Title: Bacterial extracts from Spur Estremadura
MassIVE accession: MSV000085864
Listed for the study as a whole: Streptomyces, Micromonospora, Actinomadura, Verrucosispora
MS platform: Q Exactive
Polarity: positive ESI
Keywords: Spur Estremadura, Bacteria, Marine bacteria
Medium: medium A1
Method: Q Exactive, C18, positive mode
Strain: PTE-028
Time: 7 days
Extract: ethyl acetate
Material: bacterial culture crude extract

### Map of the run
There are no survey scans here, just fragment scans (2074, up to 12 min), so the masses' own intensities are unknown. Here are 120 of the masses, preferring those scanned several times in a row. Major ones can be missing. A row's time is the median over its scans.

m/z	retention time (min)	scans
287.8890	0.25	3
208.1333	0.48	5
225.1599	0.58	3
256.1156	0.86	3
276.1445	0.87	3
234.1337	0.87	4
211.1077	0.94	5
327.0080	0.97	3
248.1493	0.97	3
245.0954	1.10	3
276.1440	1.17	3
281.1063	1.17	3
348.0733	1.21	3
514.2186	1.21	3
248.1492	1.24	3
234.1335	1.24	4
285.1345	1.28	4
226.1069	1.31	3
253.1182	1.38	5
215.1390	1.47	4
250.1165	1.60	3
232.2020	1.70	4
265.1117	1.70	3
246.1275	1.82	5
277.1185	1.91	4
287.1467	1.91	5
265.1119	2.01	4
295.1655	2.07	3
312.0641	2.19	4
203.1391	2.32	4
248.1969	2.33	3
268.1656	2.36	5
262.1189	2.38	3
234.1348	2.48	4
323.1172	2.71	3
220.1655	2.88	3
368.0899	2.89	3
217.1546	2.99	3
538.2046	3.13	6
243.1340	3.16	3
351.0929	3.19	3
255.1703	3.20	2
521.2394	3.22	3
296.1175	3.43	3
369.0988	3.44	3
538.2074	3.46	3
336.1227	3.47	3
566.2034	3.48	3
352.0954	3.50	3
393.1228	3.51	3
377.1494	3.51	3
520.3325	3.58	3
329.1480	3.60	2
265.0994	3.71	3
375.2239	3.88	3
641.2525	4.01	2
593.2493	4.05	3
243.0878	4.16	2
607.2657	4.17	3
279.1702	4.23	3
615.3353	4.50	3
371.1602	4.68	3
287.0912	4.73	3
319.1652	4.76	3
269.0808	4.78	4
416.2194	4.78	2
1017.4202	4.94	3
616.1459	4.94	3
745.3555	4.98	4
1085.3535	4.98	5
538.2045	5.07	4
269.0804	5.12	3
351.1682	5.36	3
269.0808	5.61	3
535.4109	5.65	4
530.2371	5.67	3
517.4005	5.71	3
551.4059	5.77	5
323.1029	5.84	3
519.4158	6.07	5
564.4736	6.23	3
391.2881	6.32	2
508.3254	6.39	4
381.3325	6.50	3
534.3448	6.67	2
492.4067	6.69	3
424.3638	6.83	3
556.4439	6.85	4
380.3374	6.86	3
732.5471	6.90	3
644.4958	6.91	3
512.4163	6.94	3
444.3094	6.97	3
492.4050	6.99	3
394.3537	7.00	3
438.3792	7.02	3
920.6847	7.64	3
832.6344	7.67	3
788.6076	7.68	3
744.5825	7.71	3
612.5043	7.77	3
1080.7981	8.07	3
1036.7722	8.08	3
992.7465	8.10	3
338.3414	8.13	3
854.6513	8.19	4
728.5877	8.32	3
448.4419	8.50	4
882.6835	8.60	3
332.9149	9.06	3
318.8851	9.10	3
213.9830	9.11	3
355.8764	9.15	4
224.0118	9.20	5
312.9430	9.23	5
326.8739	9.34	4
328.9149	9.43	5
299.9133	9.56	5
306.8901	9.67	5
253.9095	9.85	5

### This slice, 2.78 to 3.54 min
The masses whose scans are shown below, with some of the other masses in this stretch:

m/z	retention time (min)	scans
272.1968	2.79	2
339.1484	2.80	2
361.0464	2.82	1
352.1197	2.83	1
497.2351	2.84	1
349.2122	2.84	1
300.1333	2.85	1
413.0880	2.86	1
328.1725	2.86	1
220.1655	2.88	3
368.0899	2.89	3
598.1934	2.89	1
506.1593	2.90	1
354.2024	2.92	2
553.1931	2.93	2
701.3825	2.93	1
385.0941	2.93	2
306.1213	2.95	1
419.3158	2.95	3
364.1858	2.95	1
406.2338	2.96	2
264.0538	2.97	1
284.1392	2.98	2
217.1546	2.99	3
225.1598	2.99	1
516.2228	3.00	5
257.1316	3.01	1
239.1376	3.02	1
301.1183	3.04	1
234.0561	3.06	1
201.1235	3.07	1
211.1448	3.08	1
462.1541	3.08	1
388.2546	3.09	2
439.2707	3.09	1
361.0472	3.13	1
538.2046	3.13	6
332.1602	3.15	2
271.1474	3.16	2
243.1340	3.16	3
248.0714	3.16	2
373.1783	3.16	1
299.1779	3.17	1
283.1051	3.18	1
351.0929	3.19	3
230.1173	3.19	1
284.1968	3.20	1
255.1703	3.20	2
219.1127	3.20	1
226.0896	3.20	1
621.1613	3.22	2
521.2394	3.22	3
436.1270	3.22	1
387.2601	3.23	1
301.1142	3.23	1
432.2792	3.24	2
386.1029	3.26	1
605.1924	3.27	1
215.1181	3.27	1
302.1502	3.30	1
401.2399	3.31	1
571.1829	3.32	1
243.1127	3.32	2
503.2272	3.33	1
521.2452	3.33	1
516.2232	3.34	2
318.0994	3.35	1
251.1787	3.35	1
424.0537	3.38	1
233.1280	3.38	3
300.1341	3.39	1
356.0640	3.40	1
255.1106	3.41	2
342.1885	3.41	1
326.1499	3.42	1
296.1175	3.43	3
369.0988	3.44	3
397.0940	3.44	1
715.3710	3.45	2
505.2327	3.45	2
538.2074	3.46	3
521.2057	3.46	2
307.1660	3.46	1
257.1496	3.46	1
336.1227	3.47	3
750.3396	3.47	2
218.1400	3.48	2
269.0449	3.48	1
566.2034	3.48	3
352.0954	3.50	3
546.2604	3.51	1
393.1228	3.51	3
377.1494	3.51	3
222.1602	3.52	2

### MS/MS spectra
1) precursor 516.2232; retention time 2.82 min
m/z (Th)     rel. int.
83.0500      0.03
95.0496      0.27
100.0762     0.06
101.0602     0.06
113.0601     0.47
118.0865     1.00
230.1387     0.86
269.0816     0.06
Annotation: Tentatively Actinoflavoside, CC(O)C(C)C(=O)NC1CC(Oc2cc(CO)c3c(c2O)OC(c2ccccc2)CC3=O)OC(C)C1O or a related isomer (C27H33NO9, [M+H]+). Confidence 0.51.
Chance of each structure for C27H33NO9 [M+H]+:
  0.25 Actinoflavoside, CC(O)C(C)C(=O)NC1CC(Oc2cc(CO)c3c(c2O)OC(c2ccccc2)CC3=O)OC(C)C1O
  0.75 other
Assigned peaks:
  95.0496 C6H7O+
  100.0762 C5H10NO+
  101.0602 C5H9O2+
  113.0601 C6H9O2+
  118.0865 C5H12NO2+
  230.1387 C11H20NO4+
  269.0816 C16H13O4+

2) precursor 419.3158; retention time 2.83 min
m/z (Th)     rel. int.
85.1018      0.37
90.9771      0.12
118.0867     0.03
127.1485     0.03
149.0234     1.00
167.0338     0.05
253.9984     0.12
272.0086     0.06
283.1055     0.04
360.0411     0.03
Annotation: Tentatively Diisononyl phthalate, CC(C)CCCCCCOC(=O)c1ccccc1C(=O)OCCCCCCC(C)C or a related isomer (C26H42O4, [M+H]+). Confidence 0.60. Likely class: Benzene and substituted derivatives. A better scan would help confirm this.
Assigned peaks:
  85.1018 C6H13+
  149.0234 C8H5O3+
  167.0338 C8H7O4+

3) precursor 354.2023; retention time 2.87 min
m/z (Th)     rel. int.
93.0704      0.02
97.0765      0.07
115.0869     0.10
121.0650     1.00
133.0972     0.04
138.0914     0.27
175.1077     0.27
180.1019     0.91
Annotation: Formula candidates: C17H28N3O5+ 0.78. If right, neutral C17H27N3O5, [M+H]+. Assuming C17H28N3O5+: fragment formulas: 180.1019 C10H14NO2+, 175.1077 C7H15N2O3+, 138.0914 C8H12NO+, 121.0650 C8H9O+, 115.0869 C5H11N2O+, 97.0765 C5H9N2+. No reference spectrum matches.

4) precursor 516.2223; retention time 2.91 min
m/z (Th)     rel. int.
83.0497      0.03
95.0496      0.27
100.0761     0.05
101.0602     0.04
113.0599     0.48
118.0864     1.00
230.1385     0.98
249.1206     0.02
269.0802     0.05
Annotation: Tentatively Actinoflavoside, CC(O)C(C)C(=O)NC1CC(Oc2cc(CO)c3c(c2O)OC(c2ccccc2)CC3=O)OC(C)C1O or a related isomer (C27H33NO9, [M+H]+). Confidence 0.51.
Chance of each structure for C27H33NO9 [M+H]+:
  0.25 Actinoflavoside, CC(O)C(C)C(=O)NC1CC(Oc2cc(CO)c3c(c2O)OC(c2ccccc2)CC3=O)OC(C)C1O
  0.75 other
Assigned peaks:
  95.0496 C6H7O+
  100.0761 C5H10NO+
  101.0602 C5H9O2+
  113.0599 C6H9O2+
  118.0864 C5H12NO2+
  230.1385 C11H20NO4+
  269.0802 C16H13O4+

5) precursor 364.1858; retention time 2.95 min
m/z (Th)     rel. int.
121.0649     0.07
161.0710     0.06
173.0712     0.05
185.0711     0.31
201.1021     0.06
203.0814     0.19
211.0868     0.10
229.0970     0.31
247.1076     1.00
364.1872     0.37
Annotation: Formula candidates: C18H26N3O5+ 0.19. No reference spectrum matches.

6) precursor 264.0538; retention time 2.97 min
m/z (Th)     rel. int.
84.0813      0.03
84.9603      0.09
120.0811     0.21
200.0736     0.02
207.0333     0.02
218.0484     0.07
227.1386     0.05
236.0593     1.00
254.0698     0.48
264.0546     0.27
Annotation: Reads as metal adduct ion. Confidence 0.55.

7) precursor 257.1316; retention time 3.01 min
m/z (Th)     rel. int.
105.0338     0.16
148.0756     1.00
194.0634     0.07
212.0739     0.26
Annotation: Ion formula probably C12H21N2O2S+. Confidence 0.52.
Assigned peaks:
  105.0338 C7H5O+
  148.0756 C9H10NO+
  194.0634 C10H12NOS+
  212.0739 C10H14NO2S+ (loss of C2H7N)

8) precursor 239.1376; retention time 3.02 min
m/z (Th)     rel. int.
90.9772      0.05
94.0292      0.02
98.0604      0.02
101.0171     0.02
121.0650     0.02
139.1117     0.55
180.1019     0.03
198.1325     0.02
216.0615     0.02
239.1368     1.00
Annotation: Ion formula probably C10H20N2NaO3+. Another ion of the same compound would help confirm this. Confidence 0.76.
Assigned peaks:
  139.1117 C9H15O+
  180.1019 C10H14NO2+
  239.1368 precursor

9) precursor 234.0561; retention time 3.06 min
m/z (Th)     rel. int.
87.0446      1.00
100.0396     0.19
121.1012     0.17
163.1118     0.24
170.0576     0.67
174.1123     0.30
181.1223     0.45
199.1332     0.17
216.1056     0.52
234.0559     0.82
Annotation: [M+Na]+ of C10H13NO2S; best candidate, uncertain: N-(2-methylsulfinylethyl)benzamide, CS(=O)CCNC(=O)c1ccccc1. Confidence 0.65. Likely class: Benzene and substituted derivatives. Another ion of the same compound would help confirm this.
Assigned peaks:
  87.0446 C4H7O2+
  100.0396 C4H6NO2+
  121.1012 C9H13+
  170.0576 C9H9NNaO+ (loss of CH4OS)
  234.0559 precursor

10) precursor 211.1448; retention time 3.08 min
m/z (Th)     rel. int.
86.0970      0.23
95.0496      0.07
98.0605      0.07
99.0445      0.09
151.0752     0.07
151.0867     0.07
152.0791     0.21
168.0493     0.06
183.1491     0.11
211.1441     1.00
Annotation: Ion formula probably C11H19N2O2+. Confidence 0.79. Likely class: Carboxylic acids and derivatives.
Assigned peaks:
  86.0970 C5H12N+
  95.0496 C6H7O+
  98.0605 C5H8NO+
  99.0445 C5H7O2+
  151.0752 C9H11O2+ (loss of C2H8N2)
  151.0867 C8H11N2O+ (loss of C3H8O)
  183.1491 C10H19N2O+ (loss of CO)
  211.1441 precursor

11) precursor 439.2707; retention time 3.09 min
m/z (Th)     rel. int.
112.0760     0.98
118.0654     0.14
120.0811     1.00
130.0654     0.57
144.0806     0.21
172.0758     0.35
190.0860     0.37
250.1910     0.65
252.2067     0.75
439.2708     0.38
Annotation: Ion formula probably C25H35N4O3+. Confidence 0.88.
Assigned peaks:
  112.0760 C6H10NO+
  118.0654 C8H8N+
  120.0811 C8H10N+
  130.0654 C9H8N+
  144.0806 C10H10N+
  172.0758 C11H10NO+
  190.0860 C11H12NO2+
  250.1910 C14H24N3O+
  252.2067 C14H26N3O+
  439.2708 precursor

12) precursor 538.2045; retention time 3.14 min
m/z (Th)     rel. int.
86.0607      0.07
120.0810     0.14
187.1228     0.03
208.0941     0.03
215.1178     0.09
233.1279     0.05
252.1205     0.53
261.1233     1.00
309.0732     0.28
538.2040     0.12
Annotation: Composition C27H33NNaO9+; not identified further. A better scan would help confirm this.

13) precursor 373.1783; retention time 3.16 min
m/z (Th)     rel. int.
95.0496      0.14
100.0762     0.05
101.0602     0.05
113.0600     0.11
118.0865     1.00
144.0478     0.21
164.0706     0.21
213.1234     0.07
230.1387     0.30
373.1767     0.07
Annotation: By mass alone: 118.0865 C5H12NO2+, 113.0600 C6H9O2+, 101.0602 C5H9O2+, 100.0762 C5H10NO+, 95.0496 C6H7O+. Formula candidates: C17H29N2O5S+ 0.15. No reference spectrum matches.

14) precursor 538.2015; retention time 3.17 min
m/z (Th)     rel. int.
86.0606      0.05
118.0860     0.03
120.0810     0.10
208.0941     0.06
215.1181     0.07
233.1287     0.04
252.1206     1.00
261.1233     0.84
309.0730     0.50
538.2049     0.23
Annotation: Likely formula C27H33NO9 ([M+Na]+, ion C27H33NNaO9+). A better scan would help confirm this. Confidence 0.76.
Chance of each structure for C27H33NO9 [M+Na]+:
  0.32 Actinoflavoside, CC(O)C(C)C(=O)NC1CC(Oc2cc(CO)c3c(c2O)OC(c2ccccc2)CC3=O)OC(C)C1O
  0.68 other
Assigned peaks:
  86.0606 C4H8NO+
  120.0810 C8H10N+
  208.0941 C9H15NNaO3+
  252.1206 C11H19NNaO4+
  309.0730 C16H14NaO5+
  538.2049 precursor

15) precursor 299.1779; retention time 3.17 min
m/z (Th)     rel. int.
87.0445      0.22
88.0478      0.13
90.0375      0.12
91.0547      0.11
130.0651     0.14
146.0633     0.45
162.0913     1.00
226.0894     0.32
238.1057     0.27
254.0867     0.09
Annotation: By mass alone: 91.0547 C7H7+, 87.0445 C4H7O2+. Formula candidates: C15H27N2O2S+ 0.21. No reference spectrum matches.

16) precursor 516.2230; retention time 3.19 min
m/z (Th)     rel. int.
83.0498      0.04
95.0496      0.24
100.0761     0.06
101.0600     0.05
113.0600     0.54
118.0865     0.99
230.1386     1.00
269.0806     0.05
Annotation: Tentatively Actinoflavoside, CC(O)C(C)C(=O)NC1CC(Oc2cc(CO)c3c(c2O)OC(c2ccccc2)CC3=O)OC(C)C1O or a related isomer (C27H33NO9, [M+H]+). Confidence 0.51.
Chance of each structure for C27H33NO9 [M+H]+:
  0.25 Actinoflavoside, CC(O)C(C)C(=O)NC1CC(Oc2cc(CO)c3c(c2O)OC(c2ccccc2)CC3=O)OC(C)C1O
  0.75 other
Assigned peaks:
  95.0496 C6H7O+
  100.0761 C5H10NO+
  101.0600 C5H9O2+
  113.0600 C6H9O2+
  118.0865 C5H12NO2+
  230.1386 C11H20NO4+
  269.0806 C16H13O4+

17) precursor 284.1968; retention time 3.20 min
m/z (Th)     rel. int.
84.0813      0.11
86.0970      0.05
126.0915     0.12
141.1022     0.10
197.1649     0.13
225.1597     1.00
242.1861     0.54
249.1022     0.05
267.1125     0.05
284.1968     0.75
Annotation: Likely formula C14H25N3O3 ([M+H]+, ion C14H26N3O3+). Confidence 0.73.
Chance of each structure for C14H25N3O3 [M+H]+:
  0.13 CC(=O)NCCCCC1NC(=O)C(CC(C)C)NC1=O (in silico)
  0.87 other
Assigned peaks:
  84.0813 C5H10N+
  86.0970 C5H12N+
  126.0915 C7H12NO+
  141.1022 C7H13N2O+
  197.1649 C11H21N2O+ (loss of C3H5NO2)
  225.1597 C12H21N2O2+ (loss of C2H5NO)
  242.1861 C12H24N3O2+ (loss of C2H2O)
  284.1968 precursor

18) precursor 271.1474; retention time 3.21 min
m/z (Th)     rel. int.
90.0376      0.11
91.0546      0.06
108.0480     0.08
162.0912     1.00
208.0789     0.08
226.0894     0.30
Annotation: Losses from the precursor: C2H7N to 226.0894. Formula candidates: C13H23N2O2S+ 0.87. If right, neutral C13H22N2O2S, [M+H]+. Assuming C13H23N2O2S+: fragment formulas: 226.0894 C11H16NO2S+, 208.0789 C11H14NOS+, 162.0912 C10H12NO+, 108.0480 C3H10NOS+, 91.0546 C7H7+, 90.0376 C3H8NS+. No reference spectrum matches.

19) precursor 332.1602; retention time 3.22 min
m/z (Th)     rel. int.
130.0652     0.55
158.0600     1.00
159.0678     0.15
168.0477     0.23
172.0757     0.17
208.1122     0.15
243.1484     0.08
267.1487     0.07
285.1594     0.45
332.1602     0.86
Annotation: Ion formula probably C17H22N3O4+. Confidence 0.61.
Assigned peaks:
  130.0652 C9H8N+
  158.0600 C10H8NO+
  159.0678 C10H9NO+•
  172.0757 C11H10NO+
  208.1122 C15H14N+
  243.1484 C15H19N2O+ (loss of C2H3NO3)
  332.1602 precursor

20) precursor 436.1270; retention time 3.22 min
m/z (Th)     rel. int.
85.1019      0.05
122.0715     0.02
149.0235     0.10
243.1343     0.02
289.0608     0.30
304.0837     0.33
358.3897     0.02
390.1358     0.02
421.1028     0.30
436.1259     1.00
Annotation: Likely formula C16H23N5O6S ([M+Na]+, ion C16H23N5NaO6S+). Confidence 0.90. Likely class: Purine nucleosides. Another ion of the same compound would help confirm this.
Assigned peaks:
  85.1019 C6H13+
  122.0715 C6H8N3+
  149.0235 C8H5O3+
  304.0837 C11H15N5NaO2S+
  421.1028 C15H20N5NaO6S+•
  436.1259 precursor

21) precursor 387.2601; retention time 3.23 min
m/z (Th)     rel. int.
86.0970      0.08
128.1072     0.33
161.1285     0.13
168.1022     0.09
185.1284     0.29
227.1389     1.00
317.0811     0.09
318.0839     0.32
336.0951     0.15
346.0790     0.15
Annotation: By mass alone: 128.1072 C7H14NO+, 86.0970 C5H12N+. No confident formula. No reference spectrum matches.

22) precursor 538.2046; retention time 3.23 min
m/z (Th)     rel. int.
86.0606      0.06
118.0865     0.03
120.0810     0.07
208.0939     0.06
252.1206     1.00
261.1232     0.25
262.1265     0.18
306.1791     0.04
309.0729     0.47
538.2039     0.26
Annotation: Likely formula C27H33NO9 ([M+Na]+, ion C27H33NNaO9+). Another ion of the same compound would help confirm this. Confidence 0.86.
Assigned peaks:
  86.0606 C4H8NO+
  120.0810 C8H10N+
  208.0939 C9H15NNaO3+
  252.1206 C11H19NNaO4+
  262.1265 C9H21NNaO6+
  309.0729 C16H14NaO5+
  538.2039 precursor

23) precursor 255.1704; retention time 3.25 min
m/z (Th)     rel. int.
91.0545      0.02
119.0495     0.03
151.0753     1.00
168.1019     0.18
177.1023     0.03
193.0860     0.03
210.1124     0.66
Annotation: Likely formula C13H19NO3 ([M+NH4]+, ion C13H23N2O3+). Confidence 0.86.
Chance of each structure for C13H19NO3 [M+NH4]+:
  0.15 CCCC(=O)NCCc1ccc(O)c(OC)c1 (in silico)
  0.06 COc1cc(CCNC(=O)C(C)C)ccc1O (in silico)
  0.79 other
Assigned peaks:
  151.0753 C9H11O2+
  168.1019 C9H14NO2+ (loss of C4H9NO)
  210.1124 C11H16NO3+ (loss of C2H7N)

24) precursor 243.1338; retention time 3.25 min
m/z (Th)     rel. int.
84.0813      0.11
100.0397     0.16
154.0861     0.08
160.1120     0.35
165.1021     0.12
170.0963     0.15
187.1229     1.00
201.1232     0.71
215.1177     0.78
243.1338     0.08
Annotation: Ion formula probably C11H19N2O4+. Much of the strong signal is not assigned to this ion.

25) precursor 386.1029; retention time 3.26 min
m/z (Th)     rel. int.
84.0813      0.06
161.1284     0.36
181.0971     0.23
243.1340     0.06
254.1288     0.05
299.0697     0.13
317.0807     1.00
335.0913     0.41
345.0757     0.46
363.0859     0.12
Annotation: By mass alone: 84.0813 C5H10N+. Formula candidates: C17H22Cl2N3O3+ 0.30; C15H20N3O7S+ 0.30. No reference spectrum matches.

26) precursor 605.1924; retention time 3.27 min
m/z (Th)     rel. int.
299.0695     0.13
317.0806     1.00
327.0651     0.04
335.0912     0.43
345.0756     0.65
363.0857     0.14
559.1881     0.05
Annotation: Formula candidates: C35H29N2O8+ 0.25; C34H34ClO8+ 0.09. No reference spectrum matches.

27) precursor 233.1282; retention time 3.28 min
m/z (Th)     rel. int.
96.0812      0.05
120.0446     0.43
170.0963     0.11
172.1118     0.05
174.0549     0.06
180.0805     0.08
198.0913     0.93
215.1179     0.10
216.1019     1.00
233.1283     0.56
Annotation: Likely formula C13H16N2O2 ([M+H]+, ion C13H17N2O2+). Confidence 0.74.
Assigned peaks:
  96.0812 C6H10N+
  120.0446 C7H6NO+
  170.0963 C12H12N+ (loss of CH5NO2)
  172.1118 C12H14N+ (loss of CH3NO2)
  174.0549 C10H8NO2+ (loss of C3H9N)
  180.0805 C13H10N+ (loss of 2 H2O + NH3)
  198.0913 C13H12NO+ (loss of H2O + NH3)
  215.1179 C13H15N2O+ (loss of H2O)
  216.1019 C13H14NO2+ (loss of NH3)
  233.1283 precursor

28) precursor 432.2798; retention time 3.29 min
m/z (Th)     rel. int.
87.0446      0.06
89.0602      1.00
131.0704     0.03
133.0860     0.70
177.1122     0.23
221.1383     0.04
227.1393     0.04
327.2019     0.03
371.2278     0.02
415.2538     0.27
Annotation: Likely Nonaethylene glycol, OCCOCCOCCOCCOCCOCCOCCOCCOCCO (C18H38O10, [M+NH4]+). Confidence 0.88. Likely class: Organooxygen compounds.
Chance of each structure for C18H38O10 [M+NH4]+:
  0.88 Nonaethylene glycol, OCCOCCOCCOCCOCCOCCOCCOCCOCCO
  0.12 other
Assigned peaks:
  87.0446 C4H7O2+
  89.0602 C4H9O2+
  133.0860 C6H13O3+
  177.1122 C8H17O4+
  415.2538 C18H39O10+ (loss of NH3)

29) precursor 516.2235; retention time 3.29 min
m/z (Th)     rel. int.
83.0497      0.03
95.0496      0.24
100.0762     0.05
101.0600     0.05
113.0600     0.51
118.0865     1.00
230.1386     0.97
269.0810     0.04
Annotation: Tentatively Actinoflavoside, CC(O)C(C)C(=O)NC1CC(Oc2cc(CO)c3c(c2O)OC(c2ccccc2)CC3=O)OC(C)C1O or a related isomer (C27H33NO9, [M+H]+). Confidence 0.51.
Chance of each structure for C27H33NO9 [M+H]+:
  0.25 Actinoflavoside, CC(O)C(C)C(=O)NC1CC(Oc2cc(CO)c3c(c2O)OC(c2ccccc2)CC3=O)OC(C)C1O
  0.75 other
Assigned peaks:
  95.0496 C6H7O+
  100.0762 C5H10NO+
  101.0600 C5H9O2+
  113.0600 C6H9O2+
  118.0865 C5H12NO2+
  230.1386 C11H20NO4+
  269.0810 C16H13O4+

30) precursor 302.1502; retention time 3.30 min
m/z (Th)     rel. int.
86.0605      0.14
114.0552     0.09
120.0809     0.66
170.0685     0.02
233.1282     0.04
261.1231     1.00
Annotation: Ion formula probably C16H20N3O3+. Another ion of the same compound would help confirm this. Confidence 0.66.
Assigned peaks:
  86.0605 C4H8NO+
  114.0552 C5H8NO2+
  120.0809 C8H10N+
  233.1282 C13H17N2O2+ (loss of C3H3NO)
  261.1231 C14H17N2O3+ (loss of C2H3N)

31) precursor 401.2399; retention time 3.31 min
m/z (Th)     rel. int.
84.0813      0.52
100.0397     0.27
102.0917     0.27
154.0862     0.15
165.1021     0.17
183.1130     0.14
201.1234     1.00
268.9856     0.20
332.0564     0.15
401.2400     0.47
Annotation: C18H32N4O6, [M+H]+: Bisucaberin or an isomer (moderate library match). O=C1CCC(=O)N(O)CCCCCNC(=O)CCC(=O)N(O)CCCCCN1. Class: Macrolactams.
Assigned peaks:
  84.0813 C5H10N+
  100.0397 C4H6NO2+
  102.0917 C5H12NO+
  154.0862 C8H12NO2+
  165.1021 C9H13N2O+
  183.1130 C9H15N2O2+
  201.1234 C9H17N2O3+
  401.2400 precursor

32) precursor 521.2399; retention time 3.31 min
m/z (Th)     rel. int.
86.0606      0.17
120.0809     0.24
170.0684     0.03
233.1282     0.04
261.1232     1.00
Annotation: Composition C28H33N4O6+; not identified further. Confidence 1.00. Likely class: Carboxylic acids and derivatives.
Assigned peaks:
  86.0606 C4H8NO+
  120.0809 C8H10N+
  233.1282 C13H17N2O2+
  261.1232 C14H17N2O3+

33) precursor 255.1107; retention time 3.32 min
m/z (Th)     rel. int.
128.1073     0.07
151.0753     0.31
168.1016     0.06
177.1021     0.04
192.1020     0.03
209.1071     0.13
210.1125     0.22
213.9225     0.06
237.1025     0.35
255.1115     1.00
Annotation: Elutes with scan 27, and together they fit one molecule, C13H16N2O2, as [M+H]+ there and [M+Na]+ here. The ion is then C13H16N2NaO2+.
Assigned peaks:
  128.1073 C7H14NO+
  151.0753 C9H11O2+
  168.1016 C9H14NO2+ (loss of C4H2NNa)
  177.1021 C10H13N2O+ (loss of C3H3NaO)
  192.1020 C11H14NO2+ (loss of C2H2NNa)
  210.1125 C12H15N2Na+•
  255.1115 precursor

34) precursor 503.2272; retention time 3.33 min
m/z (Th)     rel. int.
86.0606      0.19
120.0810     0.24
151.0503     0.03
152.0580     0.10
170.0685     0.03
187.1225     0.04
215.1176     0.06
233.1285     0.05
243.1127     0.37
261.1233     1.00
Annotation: Ion formula probably C28H31N4O5+. Another ion of the same compound would help confirm this. Confidence 0.79.
Assigned peaks:
  86.0606 C4H8NO+
  120.0810 C8H10N+
  187.1225 C12H15N2+
  215.1176 C13H15N2O+
  233.1285 C13H17N2O2+
  243.1127 C14H15N2O2+
  261.1233 C14H17N2O3+

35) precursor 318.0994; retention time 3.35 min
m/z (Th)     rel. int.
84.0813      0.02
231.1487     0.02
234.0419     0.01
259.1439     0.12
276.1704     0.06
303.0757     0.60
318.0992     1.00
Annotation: Ion formula probably C12H17N5NaO2S+. Another ion of the same compound would help confirm this. Confidence 0.80.
Assigned peaks:
  303.0757 C11H14N5NaO2S+•
  318.0992 precursor

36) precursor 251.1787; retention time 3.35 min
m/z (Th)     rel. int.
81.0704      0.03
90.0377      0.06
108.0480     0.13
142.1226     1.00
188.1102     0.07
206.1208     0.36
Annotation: Losses from the precursor: C2H7N to 206.1208. Formula candidates: C11H27N2O2S+ 0.82. If right, neutral C11H26N2O2S, [M+H]+. Assuming C11H27N2O2S+: fragments: 206.1208 C9H20NO2S+, 188.1102 C9H18NOS+, 142.1226 C8H16NO+, 108.0480 C3H10NOS+, 90.0377 C3H8NS+. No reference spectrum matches.

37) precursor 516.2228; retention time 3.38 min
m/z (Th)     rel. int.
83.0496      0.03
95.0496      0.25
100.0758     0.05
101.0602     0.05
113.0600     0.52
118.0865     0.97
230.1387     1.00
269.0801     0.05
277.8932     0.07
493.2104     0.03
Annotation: Tentatively Actinoflavoside, CC(O)C(C)C(=O)NC1CC(Oc2cc(CO)c3c(c2O)OC(c2ccccc2)CC3=O)OC(C)C1O or a related isomer (C27H33NO9, [M+H]+). Confidence 0.51.
Chance of each structure for C27H33NO9 [M+H]+:
  0.25 Actinoflavoside, CC(O)C(C)C(=O)NC1CC(Oc2cc(CO)c3c(c2O)OC(c2ccccc2)CC3=O)OC(C)C1O
  0.75 other
Assigned peaks:
  95.0496 C6H7O+
  100.0758 C5H10NO+
  101.0602 C5H9O2+
  113.0600 C6H9O2+
  118.0865 C5H12NO2+
  230.1387 C11H20NO4+
  269.0801 C16H13O4+

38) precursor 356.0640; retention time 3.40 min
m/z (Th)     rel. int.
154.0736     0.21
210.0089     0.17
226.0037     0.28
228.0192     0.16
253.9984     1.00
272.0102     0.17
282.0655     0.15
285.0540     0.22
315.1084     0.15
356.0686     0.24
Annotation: Formula candidates: C14H15ClN3O6+ 0.17. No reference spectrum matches.

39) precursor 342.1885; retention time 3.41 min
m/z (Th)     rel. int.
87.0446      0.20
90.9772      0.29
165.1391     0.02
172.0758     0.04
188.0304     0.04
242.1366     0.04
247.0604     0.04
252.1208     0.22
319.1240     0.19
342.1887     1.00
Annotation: By mass alone: 87.0446 C4H7O2+. No confident formula. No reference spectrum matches.

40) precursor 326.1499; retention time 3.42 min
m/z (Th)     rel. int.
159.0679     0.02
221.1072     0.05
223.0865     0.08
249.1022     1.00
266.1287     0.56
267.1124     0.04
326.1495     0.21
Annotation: Composition C18H20N3O3+; not identified further. Confidence 0.94.
Assigned peaks:
  221.1072 C15H13N2+
  223.0865 C14H11N2O+
  249.1022 C16H13N2O+ (loss of C2H7NO2)
  266.1287 C16H16N3O+ (loss of C2H4O2)
  326.1495 precursor

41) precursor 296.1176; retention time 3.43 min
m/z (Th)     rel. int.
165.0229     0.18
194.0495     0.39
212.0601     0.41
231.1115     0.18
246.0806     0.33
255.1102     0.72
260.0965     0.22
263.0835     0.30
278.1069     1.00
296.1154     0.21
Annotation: Ion formula probably C12H18N5O2S+. Confidence 0.81.
Assigned peaks:
  165.0229 C6H5N4S+
  194.0495 C7H8N5S+
  212.0601 C7H10N5OS+ (loss of C5H8O)
  231.1115 C11H13N5O+•
  246.0806 C11H12N5S+
  260.0965 C12H14N5S+ (loss of 2 H2O)
  263.0835 C11H13N5OS+•
  278.1069 C12H16N5OS+ (loss of H2O)
  296.1154 precursor

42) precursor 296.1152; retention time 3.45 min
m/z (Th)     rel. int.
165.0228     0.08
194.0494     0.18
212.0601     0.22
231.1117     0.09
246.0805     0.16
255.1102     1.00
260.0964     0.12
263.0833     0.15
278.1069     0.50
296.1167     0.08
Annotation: Ion formula probably C12H18N5O2S+. Confidence 0.81.
Assigned peaks:
  165.0228 C6H5N4S+
  194.0494 C7H8N5S+
  212.0601 C7H10N5OS+ (loss of C5H8O)
  246.0805 C11H12N5S+
  260.0964 C12H14N5S+ (loss of 2 H2O)
  263.0833 C11H13N5OS+•
  278.1069 C12H16N5OS+ (loss of H2O)
  296.1167 precursor

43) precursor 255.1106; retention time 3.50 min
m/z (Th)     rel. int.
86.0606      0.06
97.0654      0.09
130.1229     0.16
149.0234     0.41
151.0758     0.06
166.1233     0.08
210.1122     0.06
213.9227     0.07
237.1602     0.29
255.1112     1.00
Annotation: This mass peaks at the same time as that of scan 27, and the two masses fit one molecule, C13H16N2O2, as [M+H]+ there and [M+Na]+ here. So this ion is probably C13H16N2NaO2+.
Assigned peaks:
  86.0606 C4H8NO+
  97.0654 C6H9O+
  151.0758 C9H11O2+
  210.1122 C12H15N2Na+•
  255.1112 precursor

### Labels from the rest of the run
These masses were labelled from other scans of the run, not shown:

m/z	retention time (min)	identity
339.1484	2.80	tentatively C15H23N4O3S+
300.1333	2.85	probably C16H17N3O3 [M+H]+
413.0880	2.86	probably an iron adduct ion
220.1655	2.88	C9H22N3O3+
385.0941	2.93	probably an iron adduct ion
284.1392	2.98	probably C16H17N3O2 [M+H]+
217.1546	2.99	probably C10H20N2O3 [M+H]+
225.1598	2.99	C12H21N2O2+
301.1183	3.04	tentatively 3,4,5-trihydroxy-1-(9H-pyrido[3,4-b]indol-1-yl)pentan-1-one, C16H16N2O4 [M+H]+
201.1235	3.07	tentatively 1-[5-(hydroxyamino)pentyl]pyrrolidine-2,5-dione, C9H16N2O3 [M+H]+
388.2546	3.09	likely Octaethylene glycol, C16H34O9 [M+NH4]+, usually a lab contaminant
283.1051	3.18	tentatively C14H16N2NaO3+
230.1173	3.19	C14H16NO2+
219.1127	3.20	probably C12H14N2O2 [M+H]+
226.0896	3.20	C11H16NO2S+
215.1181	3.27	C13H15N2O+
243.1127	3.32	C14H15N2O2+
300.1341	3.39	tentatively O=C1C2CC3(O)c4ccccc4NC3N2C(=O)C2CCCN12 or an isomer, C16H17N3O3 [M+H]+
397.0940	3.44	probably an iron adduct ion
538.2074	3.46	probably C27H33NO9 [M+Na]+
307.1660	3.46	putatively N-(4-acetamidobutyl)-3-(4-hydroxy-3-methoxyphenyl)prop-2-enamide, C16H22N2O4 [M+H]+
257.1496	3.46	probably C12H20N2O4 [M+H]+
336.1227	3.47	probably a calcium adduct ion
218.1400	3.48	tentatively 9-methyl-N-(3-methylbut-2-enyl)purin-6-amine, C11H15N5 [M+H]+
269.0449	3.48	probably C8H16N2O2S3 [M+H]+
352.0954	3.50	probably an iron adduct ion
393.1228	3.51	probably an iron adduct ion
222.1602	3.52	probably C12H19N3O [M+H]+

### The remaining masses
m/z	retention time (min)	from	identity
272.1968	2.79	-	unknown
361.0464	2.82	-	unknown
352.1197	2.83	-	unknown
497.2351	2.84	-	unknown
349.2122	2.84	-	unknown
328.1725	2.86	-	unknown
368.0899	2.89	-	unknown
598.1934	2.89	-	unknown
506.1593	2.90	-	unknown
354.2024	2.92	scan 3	unknown
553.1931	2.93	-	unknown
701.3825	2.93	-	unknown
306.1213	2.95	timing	probably [M+Na]+ of the molecule that gives 284.1392 (C16H17N3O2)
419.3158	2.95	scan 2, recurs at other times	tentatively Diisononyl phthalate or an isomer, C26H42O4 [M+H]+, usually a lab contaminant (perhaps background, or a peak's tail)
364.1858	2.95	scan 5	unknown
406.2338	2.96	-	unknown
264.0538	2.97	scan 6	probably a metal adduct ion
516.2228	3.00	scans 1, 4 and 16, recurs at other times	tentatively Actinoflavoside or an isomer, C27H33NO9 [M+H]+ (perhaps background, or a peak's tail)
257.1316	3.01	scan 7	tentatively C12H21N2O2S+
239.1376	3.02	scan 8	tentatively C10H20N2NaO3+
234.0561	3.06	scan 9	tentatively N-(2-methylsulfinylethyl)benzamide, C10H13NO2S [M+Na]+
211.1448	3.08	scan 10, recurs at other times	tentatively C11H19N2O2+ (perhaps background, or a peak's tail)
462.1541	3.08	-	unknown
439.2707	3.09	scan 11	tentatively C25H35N4O3+
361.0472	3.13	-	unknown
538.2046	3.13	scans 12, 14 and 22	probably C27H33NO9 [M+Na]+
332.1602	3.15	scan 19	tentatively C17H22N3O4+
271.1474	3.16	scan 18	unknown
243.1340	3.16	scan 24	tentatively C11H19N2O4+ (the spectrum may be mixed)
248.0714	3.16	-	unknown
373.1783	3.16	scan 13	unknown
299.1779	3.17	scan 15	unknown
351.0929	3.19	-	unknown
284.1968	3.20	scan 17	probably C14H25N3O3 [M+H]+
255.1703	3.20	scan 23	probably C13H19NO3 [M+NH4]+
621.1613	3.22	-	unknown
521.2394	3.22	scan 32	C28H33N4O6+
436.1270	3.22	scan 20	probably C16H23N5O6S [M+Na]+
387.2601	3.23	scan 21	unknown
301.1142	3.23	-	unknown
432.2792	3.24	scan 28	likely Nonaethylene glycol, C18H38O10 [M+NH4]+, usually a lab contaminant
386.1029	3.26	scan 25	unknown
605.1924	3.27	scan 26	unknown
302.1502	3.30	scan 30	tentatively C16H20N3O3+
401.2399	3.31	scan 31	tentatively Bisucaberin or an isomer, C18H32N4O6 [M+H]+
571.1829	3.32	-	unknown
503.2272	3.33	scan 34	tentatively C28H31N4O5+
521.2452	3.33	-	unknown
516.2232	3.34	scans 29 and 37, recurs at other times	tentatively Actinoflavoside or an isomer, C27H33NO9 [M+H]+ (perhaps background, or a peak's tail)
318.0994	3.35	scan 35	tentatively C12H17N5NaO2S+
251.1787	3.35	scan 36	unknown
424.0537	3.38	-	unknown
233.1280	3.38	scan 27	probably C13H16N2O2 [M+H]+
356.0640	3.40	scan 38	unknown
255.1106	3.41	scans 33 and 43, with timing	probably [M+Na]+ of the molecule that gives 233.1280 (C13H16N2O2)
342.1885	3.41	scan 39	unknown
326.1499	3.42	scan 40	C18H20N3O3+
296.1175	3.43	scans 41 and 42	tentatively C12H18N5O2S+
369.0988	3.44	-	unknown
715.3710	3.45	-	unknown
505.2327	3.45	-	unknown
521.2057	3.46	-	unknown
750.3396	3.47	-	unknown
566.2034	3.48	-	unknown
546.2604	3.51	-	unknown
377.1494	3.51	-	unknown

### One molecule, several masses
- At 2.98 min, 2 masses probably come from one molecule, C16H17N3O2: 284.1392 [M+H]+ and 306.1213 [M+Na]+.
- At 3.38 min, 2 masses probably come from one molecule, C13H16N2O2: 233.1280 [M+H]+ and 255.1106 [M+Na]+.